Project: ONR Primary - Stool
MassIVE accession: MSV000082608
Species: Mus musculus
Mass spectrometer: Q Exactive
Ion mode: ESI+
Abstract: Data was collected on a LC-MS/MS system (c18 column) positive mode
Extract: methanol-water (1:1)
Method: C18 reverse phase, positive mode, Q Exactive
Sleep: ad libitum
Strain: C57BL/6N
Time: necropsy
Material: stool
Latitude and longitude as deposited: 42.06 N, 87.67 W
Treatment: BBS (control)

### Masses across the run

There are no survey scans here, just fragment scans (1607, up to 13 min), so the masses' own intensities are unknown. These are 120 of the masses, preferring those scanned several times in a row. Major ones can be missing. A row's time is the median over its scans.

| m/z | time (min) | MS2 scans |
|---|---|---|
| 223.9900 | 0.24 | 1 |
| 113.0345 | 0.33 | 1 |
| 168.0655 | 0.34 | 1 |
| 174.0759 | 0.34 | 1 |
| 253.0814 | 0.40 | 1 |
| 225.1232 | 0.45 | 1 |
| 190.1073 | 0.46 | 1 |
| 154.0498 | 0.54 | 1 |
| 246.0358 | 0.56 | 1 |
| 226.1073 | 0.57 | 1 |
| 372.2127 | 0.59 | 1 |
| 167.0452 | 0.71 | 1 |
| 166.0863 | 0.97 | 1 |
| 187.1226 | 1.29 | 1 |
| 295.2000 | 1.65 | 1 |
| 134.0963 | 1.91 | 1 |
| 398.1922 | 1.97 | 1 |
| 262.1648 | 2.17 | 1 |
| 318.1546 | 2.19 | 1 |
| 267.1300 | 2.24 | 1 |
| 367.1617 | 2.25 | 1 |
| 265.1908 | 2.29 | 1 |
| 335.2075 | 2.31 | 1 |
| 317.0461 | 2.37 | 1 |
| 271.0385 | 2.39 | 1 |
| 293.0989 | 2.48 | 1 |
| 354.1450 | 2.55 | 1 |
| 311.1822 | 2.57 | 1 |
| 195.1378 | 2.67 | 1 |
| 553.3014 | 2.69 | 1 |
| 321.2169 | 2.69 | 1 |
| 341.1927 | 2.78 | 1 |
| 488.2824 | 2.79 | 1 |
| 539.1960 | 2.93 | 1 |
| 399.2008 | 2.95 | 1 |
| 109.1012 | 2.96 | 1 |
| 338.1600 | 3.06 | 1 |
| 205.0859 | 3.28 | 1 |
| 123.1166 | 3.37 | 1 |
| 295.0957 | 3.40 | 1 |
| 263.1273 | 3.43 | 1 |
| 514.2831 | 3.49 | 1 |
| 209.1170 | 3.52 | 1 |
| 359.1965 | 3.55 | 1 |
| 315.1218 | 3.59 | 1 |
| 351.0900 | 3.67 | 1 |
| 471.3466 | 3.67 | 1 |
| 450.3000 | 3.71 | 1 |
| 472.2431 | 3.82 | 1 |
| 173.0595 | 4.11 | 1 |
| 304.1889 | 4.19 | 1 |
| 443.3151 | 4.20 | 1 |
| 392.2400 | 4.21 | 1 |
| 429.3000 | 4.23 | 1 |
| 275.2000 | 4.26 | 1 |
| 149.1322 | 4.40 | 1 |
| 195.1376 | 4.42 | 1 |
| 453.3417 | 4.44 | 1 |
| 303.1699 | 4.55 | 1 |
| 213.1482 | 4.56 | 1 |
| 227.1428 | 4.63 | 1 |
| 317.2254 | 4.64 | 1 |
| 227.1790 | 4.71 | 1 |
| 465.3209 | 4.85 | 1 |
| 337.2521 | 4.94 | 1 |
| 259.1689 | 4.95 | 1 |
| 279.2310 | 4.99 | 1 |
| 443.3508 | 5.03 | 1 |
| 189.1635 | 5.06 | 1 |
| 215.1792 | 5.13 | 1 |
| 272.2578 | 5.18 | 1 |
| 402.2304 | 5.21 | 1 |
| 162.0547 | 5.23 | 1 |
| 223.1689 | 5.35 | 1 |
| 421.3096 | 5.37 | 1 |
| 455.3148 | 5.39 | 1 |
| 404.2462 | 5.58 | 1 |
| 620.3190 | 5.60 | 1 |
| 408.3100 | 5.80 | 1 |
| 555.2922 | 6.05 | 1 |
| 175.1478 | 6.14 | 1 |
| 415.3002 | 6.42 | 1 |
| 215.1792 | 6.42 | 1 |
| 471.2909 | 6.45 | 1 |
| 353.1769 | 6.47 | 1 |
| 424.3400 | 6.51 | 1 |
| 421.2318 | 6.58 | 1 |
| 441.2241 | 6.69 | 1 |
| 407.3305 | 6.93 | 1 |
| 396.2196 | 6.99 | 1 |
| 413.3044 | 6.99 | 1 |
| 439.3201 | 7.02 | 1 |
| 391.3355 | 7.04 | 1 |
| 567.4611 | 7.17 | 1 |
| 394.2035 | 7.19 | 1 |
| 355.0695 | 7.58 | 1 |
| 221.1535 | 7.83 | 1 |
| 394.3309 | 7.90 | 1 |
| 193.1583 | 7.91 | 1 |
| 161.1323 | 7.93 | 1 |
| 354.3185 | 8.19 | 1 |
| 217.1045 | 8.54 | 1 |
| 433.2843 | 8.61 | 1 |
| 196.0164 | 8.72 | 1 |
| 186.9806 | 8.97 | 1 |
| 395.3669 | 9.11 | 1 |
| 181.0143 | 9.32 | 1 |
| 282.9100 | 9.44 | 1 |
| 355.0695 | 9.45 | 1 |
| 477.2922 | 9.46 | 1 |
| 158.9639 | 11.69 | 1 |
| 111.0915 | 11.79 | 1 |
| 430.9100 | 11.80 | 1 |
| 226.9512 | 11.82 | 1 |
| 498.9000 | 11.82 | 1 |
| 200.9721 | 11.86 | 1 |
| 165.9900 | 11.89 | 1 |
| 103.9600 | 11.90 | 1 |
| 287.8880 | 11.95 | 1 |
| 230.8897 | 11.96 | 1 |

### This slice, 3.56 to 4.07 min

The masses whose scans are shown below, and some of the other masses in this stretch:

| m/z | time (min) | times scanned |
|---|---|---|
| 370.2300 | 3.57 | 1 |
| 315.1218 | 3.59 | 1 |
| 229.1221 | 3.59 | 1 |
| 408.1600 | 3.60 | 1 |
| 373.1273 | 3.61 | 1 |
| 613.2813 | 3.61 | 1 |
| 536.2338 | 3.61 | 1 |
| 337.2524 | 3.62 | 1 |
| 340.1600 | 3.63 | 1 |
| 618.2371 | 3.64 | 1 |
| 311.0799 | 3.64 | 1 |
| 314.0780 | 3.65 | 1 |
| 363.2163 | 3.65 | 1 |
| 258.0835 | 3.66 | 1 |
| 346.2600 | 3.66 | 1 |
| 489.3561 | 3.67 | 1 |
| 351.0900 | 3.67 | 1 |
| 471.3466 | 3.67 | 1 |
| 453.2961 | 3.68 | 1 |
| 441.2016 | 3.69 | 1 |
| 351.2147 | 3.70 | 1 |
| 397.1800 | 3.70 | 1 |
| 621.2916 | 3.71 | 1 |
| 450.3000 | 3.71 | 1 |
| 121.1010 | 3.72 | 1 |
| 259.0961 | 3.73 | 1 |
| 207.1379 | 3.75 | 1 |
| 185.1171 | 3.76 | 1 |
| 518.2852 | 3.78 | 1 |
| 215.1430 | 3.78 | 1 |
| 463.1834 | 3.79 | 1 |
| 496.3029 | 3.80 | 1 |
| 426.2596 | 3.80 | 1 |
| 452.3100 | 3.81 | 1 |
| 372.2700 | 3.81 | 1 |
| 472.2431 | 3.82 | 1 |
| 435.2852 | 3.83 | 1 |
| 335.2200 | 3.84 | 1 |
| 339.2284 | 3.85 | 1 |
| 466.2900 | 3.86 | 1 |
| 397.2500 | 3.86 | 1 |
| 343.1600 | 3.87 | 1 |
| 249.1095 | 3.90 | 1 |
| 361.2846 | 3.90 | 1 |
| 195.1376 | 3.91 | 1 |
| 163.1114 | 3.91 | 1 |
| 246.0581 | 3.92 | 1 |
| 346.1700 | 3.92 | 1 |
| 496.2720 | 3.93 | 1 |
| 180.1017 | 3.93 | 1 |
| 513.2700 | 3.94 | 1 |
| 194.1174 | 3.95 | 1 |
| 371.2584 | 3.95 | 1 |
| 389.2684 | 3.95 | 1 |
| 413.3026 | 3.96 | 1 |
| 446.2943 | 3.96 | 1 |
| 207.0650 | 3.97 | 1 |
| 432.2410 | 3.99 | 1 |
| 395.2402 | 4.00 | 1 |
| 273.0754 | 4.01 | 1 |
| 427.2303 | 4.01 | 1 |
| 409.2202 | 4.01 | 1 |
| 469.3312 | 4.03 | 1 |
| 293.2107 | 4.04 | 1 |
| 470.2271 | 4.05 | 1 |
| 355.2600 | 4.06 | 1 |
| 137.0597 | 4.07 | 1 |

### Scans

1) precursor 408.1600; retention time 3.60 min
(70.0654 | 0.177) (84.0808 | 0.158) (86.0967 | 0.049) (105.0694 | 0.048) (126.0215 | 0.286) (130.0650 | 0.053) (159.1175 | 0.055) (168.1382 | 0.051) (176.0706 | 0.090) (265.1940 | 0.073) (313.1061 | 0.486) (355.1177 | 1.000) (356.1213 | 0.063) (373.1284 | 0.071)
Small ions: 168.1382 C10H18NO+, 130.0650 C9H8N+, 84.0808 C5H10N+, 70.0654 C4H8N+. Possible markers: 84.0808 (lysine or pipecolate immonium), 70.0654 (proline immonium). Formula: undetermined. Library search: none.

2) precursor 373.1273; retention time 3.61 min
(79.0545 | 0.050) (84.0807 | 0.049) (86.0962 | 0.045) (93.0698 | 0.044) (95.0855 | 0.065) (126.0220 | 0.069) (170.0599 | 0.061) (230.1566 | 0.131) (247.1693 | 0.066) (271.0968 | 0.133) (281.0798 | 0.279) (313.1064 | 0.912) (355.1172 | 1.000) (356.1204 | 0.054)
Likely formula C20H20O7 ([M+H]+, ion C20H21O7+).
Assigned peaks:
m/z 79.0545 C6H7+
m/z 93.0698 C7H9+
m/z 95.0855 C7H11+
m/z 271.0968 C16H15O4+
m/z 281.0798 C17H13O4+
m/z 313.1064 C18H17O5+
m/z 355.1172 C20H19O6+

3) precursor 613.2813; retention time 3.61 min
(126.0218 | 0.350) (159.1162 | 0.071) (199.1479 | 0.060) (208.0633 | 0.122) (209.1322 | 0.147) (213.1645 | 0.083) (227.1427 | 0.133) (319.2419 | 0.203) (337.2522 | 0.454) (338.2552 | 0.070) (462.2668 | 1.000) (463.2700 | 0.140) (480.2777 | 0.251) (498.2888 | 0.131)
Composition C26H49N2O10S2+; not identified further.

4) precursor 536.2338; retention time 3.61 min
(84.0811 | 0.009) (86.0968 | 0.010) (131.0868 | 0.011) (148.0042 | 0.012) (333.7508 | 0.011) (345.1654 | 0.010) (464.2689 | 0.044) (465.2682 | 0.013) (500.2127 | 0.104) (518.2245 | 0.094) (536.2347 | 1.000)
Tentative composition C24H34N5O9+.
Assigned peaks:
m/z 84.0811 C5H10N+
m/z 86.0968 C5H12N+
m/z 345.1654 C15H25N2O7+
m/z 500.2127 C24H30N5O7+
m/z 518.2245 C24H32N5O8+
m/z 536.2347 precursor
Ranked candidates for C24H33N5O9 [M+H]+:
Cc1cc2nc3c(=O)n(CCCCCCC(=O)O)c(=O)[nH]c3nc2cc1NCC(O)C(O)C(O)C(O)CO: 6%
Cc1cc2nc3c(=O)[nH]c(=O)nc-3n(CCCCCCC(=O)O)c2cc1NCC(O)C(O)C(O)C(O)CO: 5%
not listed: 89%

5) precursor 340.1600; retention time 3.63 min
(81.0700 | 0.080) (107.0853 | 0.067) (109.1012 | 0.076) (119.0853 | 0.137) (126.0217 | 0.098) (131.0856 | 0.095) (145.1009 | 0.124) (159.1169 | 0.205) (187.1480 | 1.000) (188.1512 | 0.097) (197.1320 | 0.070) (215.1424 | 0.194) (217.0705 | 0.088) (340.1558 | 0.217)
Small ions: 131.0856 C10H11+, 119.0853 C9H11+, 109.1012 C8H13+, 107.0853 C8H11+, 81.0700 C6H9+. Formula: undetermined. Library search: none.

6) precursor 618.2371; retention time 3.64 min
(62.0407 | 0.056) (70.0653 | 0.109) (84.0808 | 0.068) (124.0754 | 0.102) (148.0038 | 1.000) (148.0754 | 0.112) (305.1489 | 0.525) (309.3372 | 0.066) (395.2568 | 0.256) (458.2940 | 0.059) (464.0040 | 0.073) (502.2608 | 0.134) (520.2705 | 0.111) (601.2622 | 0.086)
Tentatively CC(CCC(=O)NCCS(=O)(=O)O)C1CCC2C3C(OS(=O)(=O)O)C(O)C4CC(O)CCC4(C)C3CCC12C or a related isomer (C26H45NO10S2, [M+Na]+).
Assigned peaks:
m/z 70.0653 C4H8N+
m/z 84.0808 C5H10N+
m/z 124.0754 C7H10NO+
m/z 148.0754 C9H10NO+
m/z 520.2705 C26H43NNaO6S+

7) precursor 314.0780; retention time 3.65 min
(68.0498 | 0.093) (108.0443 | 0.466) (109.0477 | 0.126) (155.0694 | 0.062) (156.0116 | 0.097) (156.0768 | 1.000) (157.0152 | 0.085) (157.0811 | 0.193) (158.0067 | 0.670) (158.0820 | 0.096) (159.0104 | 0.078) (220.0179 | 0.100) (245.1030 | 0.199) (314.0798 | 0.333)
Small ions: 156.0768 C6H10N3O2+, 108.0443 C6H6NO+, 68.0498 C4H6N+. Formula: undetermined. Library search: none.

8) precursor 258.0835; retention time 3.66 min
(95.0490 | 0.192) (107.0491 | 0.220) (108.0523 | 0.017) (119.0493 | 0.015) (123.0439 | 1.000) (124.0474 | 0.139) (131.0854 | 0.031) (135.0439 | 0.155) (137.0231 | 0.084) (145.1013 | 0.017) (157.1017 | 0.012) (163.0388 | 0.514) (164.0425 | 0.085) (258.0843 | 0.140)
Small ions: 123.0439 C7H7O2+, 107.0491 C7H7O+, 95.0490 C6H7O+. Formula: undetermined. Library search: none.

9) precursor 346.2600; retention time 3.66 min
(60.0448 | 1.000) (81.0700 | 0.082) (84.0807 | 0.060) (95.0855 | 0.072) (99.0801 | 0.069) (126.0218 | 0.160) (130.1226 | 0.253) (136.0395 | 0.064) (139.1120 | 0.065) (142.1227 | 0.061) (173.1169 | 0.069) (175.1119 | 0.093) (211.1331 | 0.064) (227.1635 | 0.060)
Small ions: 173.1169 C9H17O3+, 142.1227 C8H16NO+, 139.1120 C9H15O+, 130.1226 C7H16NO+, 99.0801 C6H11O+, 95.0855 C7H11+, 84.0807 C5H10N+, 81.0700 C6H9+, 60.0448 C2H6NO+. Formula: undetermined. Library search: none.

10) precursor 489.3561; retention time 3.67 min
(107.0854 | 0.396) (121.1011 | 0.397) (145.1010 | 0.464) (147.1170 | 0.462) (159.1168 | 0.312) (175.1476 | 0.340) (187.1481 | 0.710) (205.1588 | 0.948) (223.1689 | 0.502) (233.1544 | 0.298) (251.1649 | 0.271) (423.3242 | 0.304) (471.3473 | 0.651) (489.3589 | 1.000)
Precursor loses H2O to 471.3473. Small ions: 159.1168 C12H15+, 147.1170 C11H15+, 145.1010 C11H13+, 121.1011 C9H13+, 107.0854 C8H11+. Formula: undetermined. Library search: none.

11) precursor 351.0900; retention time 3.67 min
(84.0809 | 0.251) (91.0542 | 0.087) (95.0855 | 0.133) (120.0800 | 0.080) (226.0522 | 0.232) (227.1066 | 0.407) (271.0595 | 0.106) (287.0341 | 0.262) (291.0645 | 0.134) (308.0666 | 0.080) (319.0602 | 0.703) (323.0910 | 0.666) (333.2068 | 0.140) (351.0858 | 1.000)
Small ions: 120.0800 C8H10N+, 95.0855 C7H11+, 91.0542 C7H7+, 84.0809 C5H10N+. Possible markers: 84.0809 (lysine or pipecolate immonium). Formula: undetermined. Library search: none.

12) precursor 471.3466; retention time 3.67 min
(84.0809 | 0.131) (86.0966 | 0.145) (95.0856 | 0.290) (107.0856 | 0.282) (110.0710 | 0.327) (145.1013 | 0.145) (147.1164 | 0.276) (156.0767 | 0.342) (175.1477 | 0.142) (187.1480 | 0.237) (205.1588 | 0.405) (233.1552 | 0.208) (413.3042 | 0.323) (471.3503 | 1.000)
Small ions: 156.0767 C6H10N3O2+, 147.1164 C11H15+, 145.1013 C11H13+, 110.0710 C5H8N3+, 107.0856 C8H11+, 95.0856 C7H11+, 86.0966 C5H12N+, 84.0809 C5H10N+. Possible markers: 110.0710 (histidine immonium), 86.0966 (leucine or isoleucine immonium), 84.0809 (lysine or pipecolate immonium). Formula: undetermined. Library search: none.

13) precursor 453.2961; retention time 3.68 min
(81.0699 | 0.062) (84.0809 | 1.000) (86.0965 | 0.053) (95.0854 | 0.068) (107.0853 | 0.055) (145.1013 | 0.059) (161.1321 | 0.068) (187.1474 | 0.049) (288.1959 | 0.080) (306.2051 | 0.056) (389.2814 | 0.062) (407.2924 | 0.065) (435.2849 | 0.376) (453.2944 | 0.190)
Precursor loses H2O to 435.2849. Ranked ion formulas (unconfirmed): C24H41N2O6+ 0.84. If right, neutral C24H40N2O6, [M+H]+. If C24H41N2O6+: assigned product ions: 435.2849 C24H39N2O5+, 306.2051 C18H28NO3+, 288.1959 C18H26NO2+, 187.1474 C14H19+, 161.1321 C12H17+, 145.1013 C11H13+, 107.0853 C8H11+, 95.0854 C7H11+, 86.0965 C5H12N+, 84.0809 C5H10N+, 81.0699 C6H9+. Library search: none.

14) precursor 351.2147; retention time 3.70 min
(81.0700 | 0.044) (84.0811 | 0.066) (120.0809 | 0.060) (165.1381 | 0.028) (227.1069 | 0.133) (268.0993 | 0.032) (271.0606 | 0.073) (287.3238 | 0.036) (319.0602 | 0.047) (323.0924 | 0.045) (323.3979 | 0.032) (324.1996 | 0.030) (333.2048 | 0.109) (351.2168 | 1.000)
Precursor loses H2O to 333.2048. Small ions: 165.1381 C10H17N2+, 120.0809 C8H10N+, 84.0811 C5H10N+, 81.0700 C6H9+. Possible markers: 120.0809 (phenylalanine immonium), 84.0811 (lysine or pipecolate immonium). Formula: undetermined. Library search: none.

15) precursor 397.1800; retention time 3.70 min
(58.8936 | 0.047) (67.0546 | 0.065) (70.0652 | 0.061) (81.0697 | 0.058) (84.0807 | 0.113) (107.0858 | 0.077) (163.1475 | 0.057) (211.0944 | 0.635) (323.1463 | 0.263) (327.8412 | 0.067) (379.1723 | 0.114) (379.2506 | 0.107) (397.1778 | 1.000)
Small ions: 163.1475 C12H19+, 107.0858 C8H11+, 84.0807 C5H10N+, 81.0697 C6H9+, 70.0652 C4H8N+, 67.0546 C5H7+. Possible markers: 84.0807 (lysine or pipecolate immonium). Formula: undetermined. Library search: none.

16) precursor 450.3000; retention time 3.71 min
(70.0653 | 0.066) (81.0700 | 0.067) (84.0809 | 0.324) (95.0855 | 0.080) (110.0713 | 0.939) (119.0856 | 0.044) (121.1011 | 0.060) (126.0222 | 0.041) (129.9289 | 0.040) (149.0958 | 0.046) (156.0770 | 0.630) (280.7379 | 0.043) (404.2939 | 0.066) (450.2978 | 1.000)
Small ions: 121.1011 C9H13+, 110.0713 C5H8N3+, 95.0855 C7H11+, 84.0809 C5H10N+, 81.0700 C6H9+, 70.0653 C4H8N+. Possible markers: 110.0713 (histidine immonium), 84.0809 (lysine or pipecolate immonium). Formula: undetermined. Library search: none.

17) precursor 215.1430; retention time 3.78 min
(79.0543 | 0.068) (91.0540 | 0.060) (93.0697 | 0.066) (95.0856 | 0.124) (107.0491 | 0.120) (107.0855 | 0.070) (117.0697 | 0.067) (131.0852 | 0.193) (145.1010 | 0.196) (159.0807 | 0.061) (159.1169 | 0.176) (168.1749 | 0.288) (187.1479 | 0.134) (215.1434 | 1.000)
Precursor loses CO to 187.1479, C4H8 to 159.0807. Small ions: 168.1749 C11H22N+, 159.1169 C12H15+, 145.1010 C11H13+, 131.0852 C10H11+, 117.0697 C9H9+, 107.0855 C8H11+, 107.0491 C7H7O+, 95.0856 C7H11+, 93.0697 C7H9+, 91.0540 C7H7+, 79.0543 C6H7+. Possible markers: 91.0540 (benzyl or tropylium). Formula: undetermined. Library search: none.

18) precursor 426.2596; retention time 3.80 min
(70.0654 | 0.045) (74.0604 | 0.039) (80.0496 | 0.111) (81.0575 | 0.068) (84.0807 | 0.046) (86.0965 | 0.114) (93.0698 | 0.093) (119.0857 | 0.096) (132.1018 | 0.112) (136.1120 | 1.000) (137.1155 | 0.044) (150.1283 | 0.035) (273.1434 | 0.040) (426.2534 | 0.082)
Ranked ion formulas (unconfirmed): C21H36N3O6+ 0.56. If right, neutral C21H35N3O6, [M+H]+. If C21H36N3O6+: fragments: 136.1120 C9H14N+, 132.1018 C6H14NO2+, 119.0857 C9H11+, 93.0698 C7H9+, 86.0965 C5H12N+, 84.0807 C5H10N+, 80.0496 C5H6N+, 70.0654 C4H8N+. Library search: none.

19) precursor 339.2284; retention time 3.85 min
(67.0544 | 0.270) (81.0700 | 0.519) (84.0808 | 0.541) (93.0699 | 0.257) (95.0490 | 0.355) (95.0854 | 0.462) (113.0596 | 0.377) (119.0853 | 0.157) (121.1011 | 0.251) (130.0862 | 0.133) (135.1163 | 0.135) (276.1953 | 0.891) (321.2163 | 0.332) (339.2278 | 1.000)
Ranked ion formulas (unconfirmed): C18H31N2O4+ 0.79. If right, neutral C18H30N2O4, [M+H]+. If C18H31N2O4+: peaks explained: 321.2163 C18H29N2O3+, 276.1953 C17H26NO2+, 135.1163 C10H15+, 130.0862 C6H12NO2+, 121.1011 C9H13+, 119.0853 C9H11+, 113.0596 C6H9O2+, 95.0854 C7H11+, 95.0490 C6H7O+, 93.0699 C7H9+, 84.0808 C5H10N+, 81.0700 C6H9+, 67.0544 C5H7+. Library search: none.

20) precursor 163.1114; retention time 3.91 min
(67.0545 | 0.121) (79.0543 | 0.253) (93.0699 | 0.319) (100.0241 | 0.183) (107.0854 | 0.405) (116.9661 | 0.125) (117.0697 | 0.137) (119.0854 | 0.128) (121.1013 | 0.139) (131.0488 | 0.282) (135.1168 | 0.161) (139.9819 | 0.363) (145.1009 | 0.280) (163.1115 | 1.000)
Composition C11H15O+; not identified further.
Assigned peaks:
m/z 67.0545 C5H7+
m/z 79.0543 C6H7+
m/z 93.0699 C7H9+
m/z 107.0854 C8H11+
m/z 117.0697 C9H9+
m/z 119.0854 C9H11+
m/z 121.1013 C9H13+
m/z 135.1168 C10H15+
m/z 145.1009 C11H13+
m/z 163.1115 precursor

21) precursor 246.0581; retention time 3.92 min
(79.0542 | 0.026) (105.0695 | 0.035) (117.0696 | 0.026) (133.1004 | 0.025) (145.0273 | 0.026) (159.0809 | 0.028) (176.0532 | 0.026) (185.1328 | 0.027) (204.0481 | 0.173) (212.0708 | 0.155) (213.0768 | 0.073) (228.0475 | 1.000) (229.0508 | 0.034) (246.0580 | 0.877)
Likely formula C13H11NO2S ([M+H]+, ion C13H12NO2S+).
Assigned peaks:
m/z 204.0481 C11H10NOS+
m/z 212.0708 C13H10NO2+
m/z 228.0475 C13H10NOS+
m/z 246.0580 precursor

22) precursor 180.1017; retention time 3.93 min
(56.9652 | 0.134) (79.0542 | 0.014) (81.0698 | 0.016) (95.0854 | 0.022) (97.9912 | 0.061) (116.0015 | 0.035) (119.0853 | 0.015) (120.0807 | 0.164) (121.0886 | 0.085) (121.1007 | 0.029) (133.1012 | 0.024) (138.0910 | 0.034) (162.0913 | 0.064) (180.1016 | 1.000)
Composition C10H14NO2+; not identified further.
Assigned peaks:
m/z 79.0542 C6H7+
m/z 81.0698 C6H9+
m/z 95.0854 C7H11+
m/z 119.0853 C9H11+
m/z 120.0807 C8H10N+
m/z 121.0886 C8H11N+•
m/z 121.1007 C9H13+
m/z 138.0910 C8H12NO+
m/z 162.0913 C10H12NO+
m/z 180.1016 precursor

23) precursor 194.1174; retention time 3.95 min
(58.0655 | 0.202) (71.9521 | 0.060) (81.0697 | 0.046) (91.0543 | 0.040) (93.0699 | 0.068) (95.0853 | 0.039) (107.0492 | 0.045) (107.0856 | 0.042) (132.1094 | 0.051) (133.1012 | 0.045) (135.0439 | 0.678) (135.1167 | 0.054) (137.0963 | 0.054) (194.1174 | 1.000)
Composition C11H16NO2+; not identified further.
Assigned peaks:
m/z 58.0655 C3H8N+
m/z 81.0697 C6H9+
m/z 91.0543 C7H7+
m/z 93.0699 C7H9+
m/z 95.0853 C7H11+
m/z 107.0492 C7H7O+
m/z 107.0856 C8H11+
m/z 133.1012 C10H13+
m/z 135.0439 C8H7O2+
m/z 135.1167 C10H15+
m/z 137.0963 C9H13O+
m/z 194.1174 precursor

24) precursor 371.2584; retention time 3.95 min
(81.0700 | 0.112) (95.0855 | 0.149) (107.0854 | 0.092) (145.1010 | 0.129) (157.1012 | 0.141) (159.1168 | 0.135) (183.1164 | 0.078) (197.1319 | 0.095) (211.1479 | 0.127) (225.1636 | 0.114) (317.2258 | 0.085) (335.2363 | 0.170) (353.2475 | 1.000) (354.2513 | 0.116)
Composition C24H35O3+; not identified further. Likely class: Steroids and steroid derivatives.
Assigned peaks:
m/z 81.0700 C6H9+
m/z 95.0855 C7H11+
m/z 107.0854 C8H11+
m/z 145.1010 C11H13+
m/z 157.1012 C12H13+
m/z 159.1168 C12H15+
m/z 183.1164 C14H15+
m/z 197.1319 C15H17+
m/z 211.1479 C16H19+
m/z 225.1636 C17H21+
m/z 317.2258 C24H29+
m/z 335.2363 C24H31O+
m/z 353.2475 C24H33O2+

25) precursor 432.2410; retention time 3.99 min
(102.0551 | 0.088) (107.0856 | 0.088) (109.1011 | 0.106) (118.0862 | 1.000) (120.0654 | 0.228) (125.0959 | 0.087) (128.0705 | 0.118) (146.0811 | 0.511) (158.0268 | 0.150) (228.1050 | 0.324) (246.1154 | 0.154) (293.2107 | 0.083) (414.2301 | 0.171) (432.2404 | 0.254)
Ion C21H38NO6S+; neutral C21H37NO6S, RDBE 4; structure open.
Assigned peaks:
m/z 102.0551 C4H8NO2+
m/z 107.0856 C8H11+
m/z 109.1011 C8H13+
m/z 118.0862 C5H12NO2+
m/z 120.0654 C4H10NO3+
m/z 125.0959 C8H13O+
m/z 128.0705 C6H10NO2+
m/z 146.0811 C6H12NO3+
m/z 158.0268 C6H8NO2S+
m/z 228.1050 C11H18NO2S+
m/z 246.1154 C11H20NO3S+
m/z 293.2107 C18H29O3+
m/z 414.2301 C21H36NO5S+
m/z 432.2404 precursor

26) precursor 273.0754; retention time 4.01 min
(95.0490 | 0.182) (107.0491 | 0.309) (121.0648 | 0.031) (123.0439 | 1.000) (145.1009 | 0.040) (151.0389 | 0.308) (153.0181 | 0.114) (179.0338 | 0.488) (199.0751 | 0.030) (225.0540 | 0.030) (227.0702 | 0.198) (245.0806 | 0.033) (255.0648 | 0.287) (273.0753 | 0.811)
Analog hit: Dihydrodaidzein | O=C1c2ccc(O)cc2OCC1c1ccc(O)cc1 | [M+H]+ | delta +15.9949 | +O. Likely C15H12O5, observed as [M+H]+. Suggests an extra oxygen (hydroxylated or oxidized form). Treat the relationship as a lead only.
Assigned peaks:
m/z 95.0490 C6H7O+
m/z 107.0491 C7H7O+
m/z 121.0648 C8H9O+
m/z 123.0439 C7H7O2+
m/z 151.0389 C8H7O3+
m/z 153.0181 C7H5O4+
m/z 179.0338 C9H7O4+
m/z 199.0751 C13H11O2+
m/z 227.0702 C14H11O3+
m/z 245.0806 C14H13O4+
m/z 255.0648 C15H11O4+
m/z 273.0753 precursor

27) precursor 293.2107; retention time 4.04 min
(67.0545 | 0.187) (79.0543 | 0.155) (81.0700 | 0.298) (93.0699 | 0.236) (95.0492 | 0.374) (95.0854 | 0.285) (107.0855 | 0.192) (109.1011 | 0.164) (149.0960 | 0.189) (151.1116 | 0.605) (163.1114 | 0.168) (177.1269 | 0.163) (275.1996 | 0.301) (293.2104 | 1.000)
Composition C18H29O3+; not identified further.
Assigned peaks:
m/z 67.0545 C5H7+
m/z 79.0543 C6H7+
m/z 81.0700 C6H9+
m/z 93.0699 C7H9+
m/z 95.0492 C6H7O+
m/z 95.0854 C7H11+
m/z 107.0855 C8H11+
m/z 109.1011 C8H13+
m/z 149.0960 C10H13O+
m/z 151.1116 C10H15O+
m/z 163.1114 C11H15O+
m/z 177.1269 C12H17O+
m/z 275.1996 C18H27O2+
m/z 293.2104 precursor

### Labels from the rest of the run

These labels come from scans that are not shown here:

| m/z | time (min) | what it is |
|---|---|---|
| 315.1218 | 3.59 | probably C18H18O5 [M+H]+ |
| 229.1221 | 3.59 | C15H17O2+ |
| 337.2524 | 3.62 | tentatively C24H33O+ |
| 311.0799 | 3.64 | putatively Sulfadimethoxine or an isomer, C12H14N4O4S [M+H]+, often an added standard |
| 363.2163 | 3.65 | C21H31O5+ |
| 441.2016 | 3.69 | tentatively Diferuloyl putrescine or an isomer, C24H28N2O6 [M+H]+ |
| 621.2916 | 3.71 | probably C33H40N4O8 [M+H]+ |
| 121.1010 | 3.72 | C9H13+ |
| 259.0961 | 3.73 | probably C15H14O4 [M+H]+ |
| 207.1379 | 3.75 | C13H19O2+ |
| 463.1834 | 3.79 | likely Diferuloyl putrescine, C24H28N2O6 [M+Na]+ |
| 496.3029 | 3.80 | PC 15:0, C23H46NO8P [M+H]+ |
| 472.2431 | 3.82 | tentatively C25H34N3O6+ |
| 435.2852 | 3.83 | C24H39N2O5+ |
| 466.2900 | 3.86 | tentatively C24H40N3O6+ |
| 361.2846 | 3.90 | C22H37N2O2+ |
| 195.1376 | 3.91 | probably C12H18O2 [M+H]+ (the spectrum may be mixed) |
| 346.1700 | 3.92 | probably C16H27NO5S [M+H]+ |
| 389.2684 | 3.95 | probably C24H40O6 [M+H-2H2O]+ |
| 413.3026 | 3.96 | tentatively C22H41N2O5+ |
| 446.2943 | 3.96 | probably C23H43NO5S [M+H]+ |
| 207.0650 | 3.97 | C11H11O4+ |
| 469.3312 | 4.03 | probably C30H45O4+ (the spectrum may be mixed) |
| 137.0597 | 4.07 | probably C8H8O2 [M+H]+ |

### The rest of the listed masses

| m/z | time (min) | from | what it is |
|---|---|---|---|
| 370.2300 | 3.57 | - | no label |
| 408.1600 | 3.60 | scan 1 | no label |
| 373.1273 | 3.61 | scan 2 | probably C20H20O7 [M+H]+ |
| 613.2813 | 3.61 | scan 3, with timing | probably [M+NH4]+ of the molecule that gives 618.2371 (C26H45NO10S2) |
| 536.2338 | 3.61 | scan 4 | tentatively C24H34N5O9+ |
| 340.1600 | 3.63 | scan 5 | no label |
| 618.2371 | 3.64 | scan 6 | tentatively CC(CCC(=O)NCCS(=O)(=O)O)C1CCC2C3C(OS(=O)(=O)O)C(O)C4CC(O)CCC4(C)C3CCC12C or an isomer, C26H45NO10S2 [M+Na]+ |
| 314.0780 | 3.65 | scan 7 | no label |
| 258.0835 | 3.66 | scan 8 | no label |
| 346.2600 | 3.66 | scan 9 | no label |
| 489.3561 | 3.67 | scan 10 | no label |
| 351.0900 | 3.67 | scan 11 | no label |
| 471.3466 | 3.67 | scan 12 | no label |
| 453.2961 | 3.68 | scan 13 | no label |
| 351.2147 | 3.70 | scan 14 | no label |
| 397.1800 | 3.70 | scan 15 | no label |
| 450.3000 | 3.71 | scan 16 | no label |
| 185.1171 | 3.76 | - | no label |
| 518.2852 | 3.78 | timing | probably [M+Na]+ of the molecule that gives 496.3029 (PC 15:0) |
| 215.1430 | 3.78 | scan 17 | no label |
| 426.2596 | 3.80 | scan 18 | no label |
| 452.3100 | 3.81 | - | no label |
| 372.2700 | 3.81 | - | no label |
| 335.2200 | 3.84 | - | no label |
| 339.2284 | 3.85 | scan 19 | no label |
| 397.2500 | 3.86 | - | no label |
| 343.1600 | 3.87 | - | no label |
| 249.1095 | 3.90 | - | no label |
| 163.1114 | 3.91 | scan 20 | C11H15O+ |
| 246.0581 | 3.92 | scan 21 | probably C13H11NO2S [M+H]+ |
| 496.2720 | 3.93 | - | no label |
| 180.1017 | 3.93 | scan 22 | C10H14NO2+ |
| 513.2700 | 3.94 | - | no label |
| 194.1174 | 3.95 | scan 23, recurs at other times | C11H16NO2+ (perhaps background, or a peak's tail) |
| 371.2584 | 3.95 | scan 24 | C24H35O3+ |
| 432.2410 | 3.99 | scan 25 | C21H38NO6S+ |
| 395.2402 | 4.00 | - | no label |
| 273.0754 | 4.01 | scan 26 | probably C15H12O5 [M+H]+ |
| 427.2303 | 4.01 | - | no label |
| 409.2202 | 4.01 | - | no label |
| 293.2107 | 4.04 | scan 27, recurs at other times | C18H29O3+ (perhaps background, or a peak's tail) |
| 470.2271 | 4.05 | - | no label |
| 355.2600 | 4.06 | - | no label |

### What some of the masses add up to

- At 3.64 min, 2 masses probably come from one molecule, tentatively CC(CCC(=O)NCCS(=O)(=O)O)C1CCC2C3C(OS(=O)(=O)O)C(O)C4CC(O)CCC4(C)C3CCC12C or an isomer (C26H45NO10S2): 618.2371 [M+Na]+ and 613.2813 [M+NH4]+.
- At 3.80 min, 2 masses probably come from one molecule, PC 15:0 (C23H46NO8P): 496.3029 [M+H]+ and 518.2852 [M+Na]+.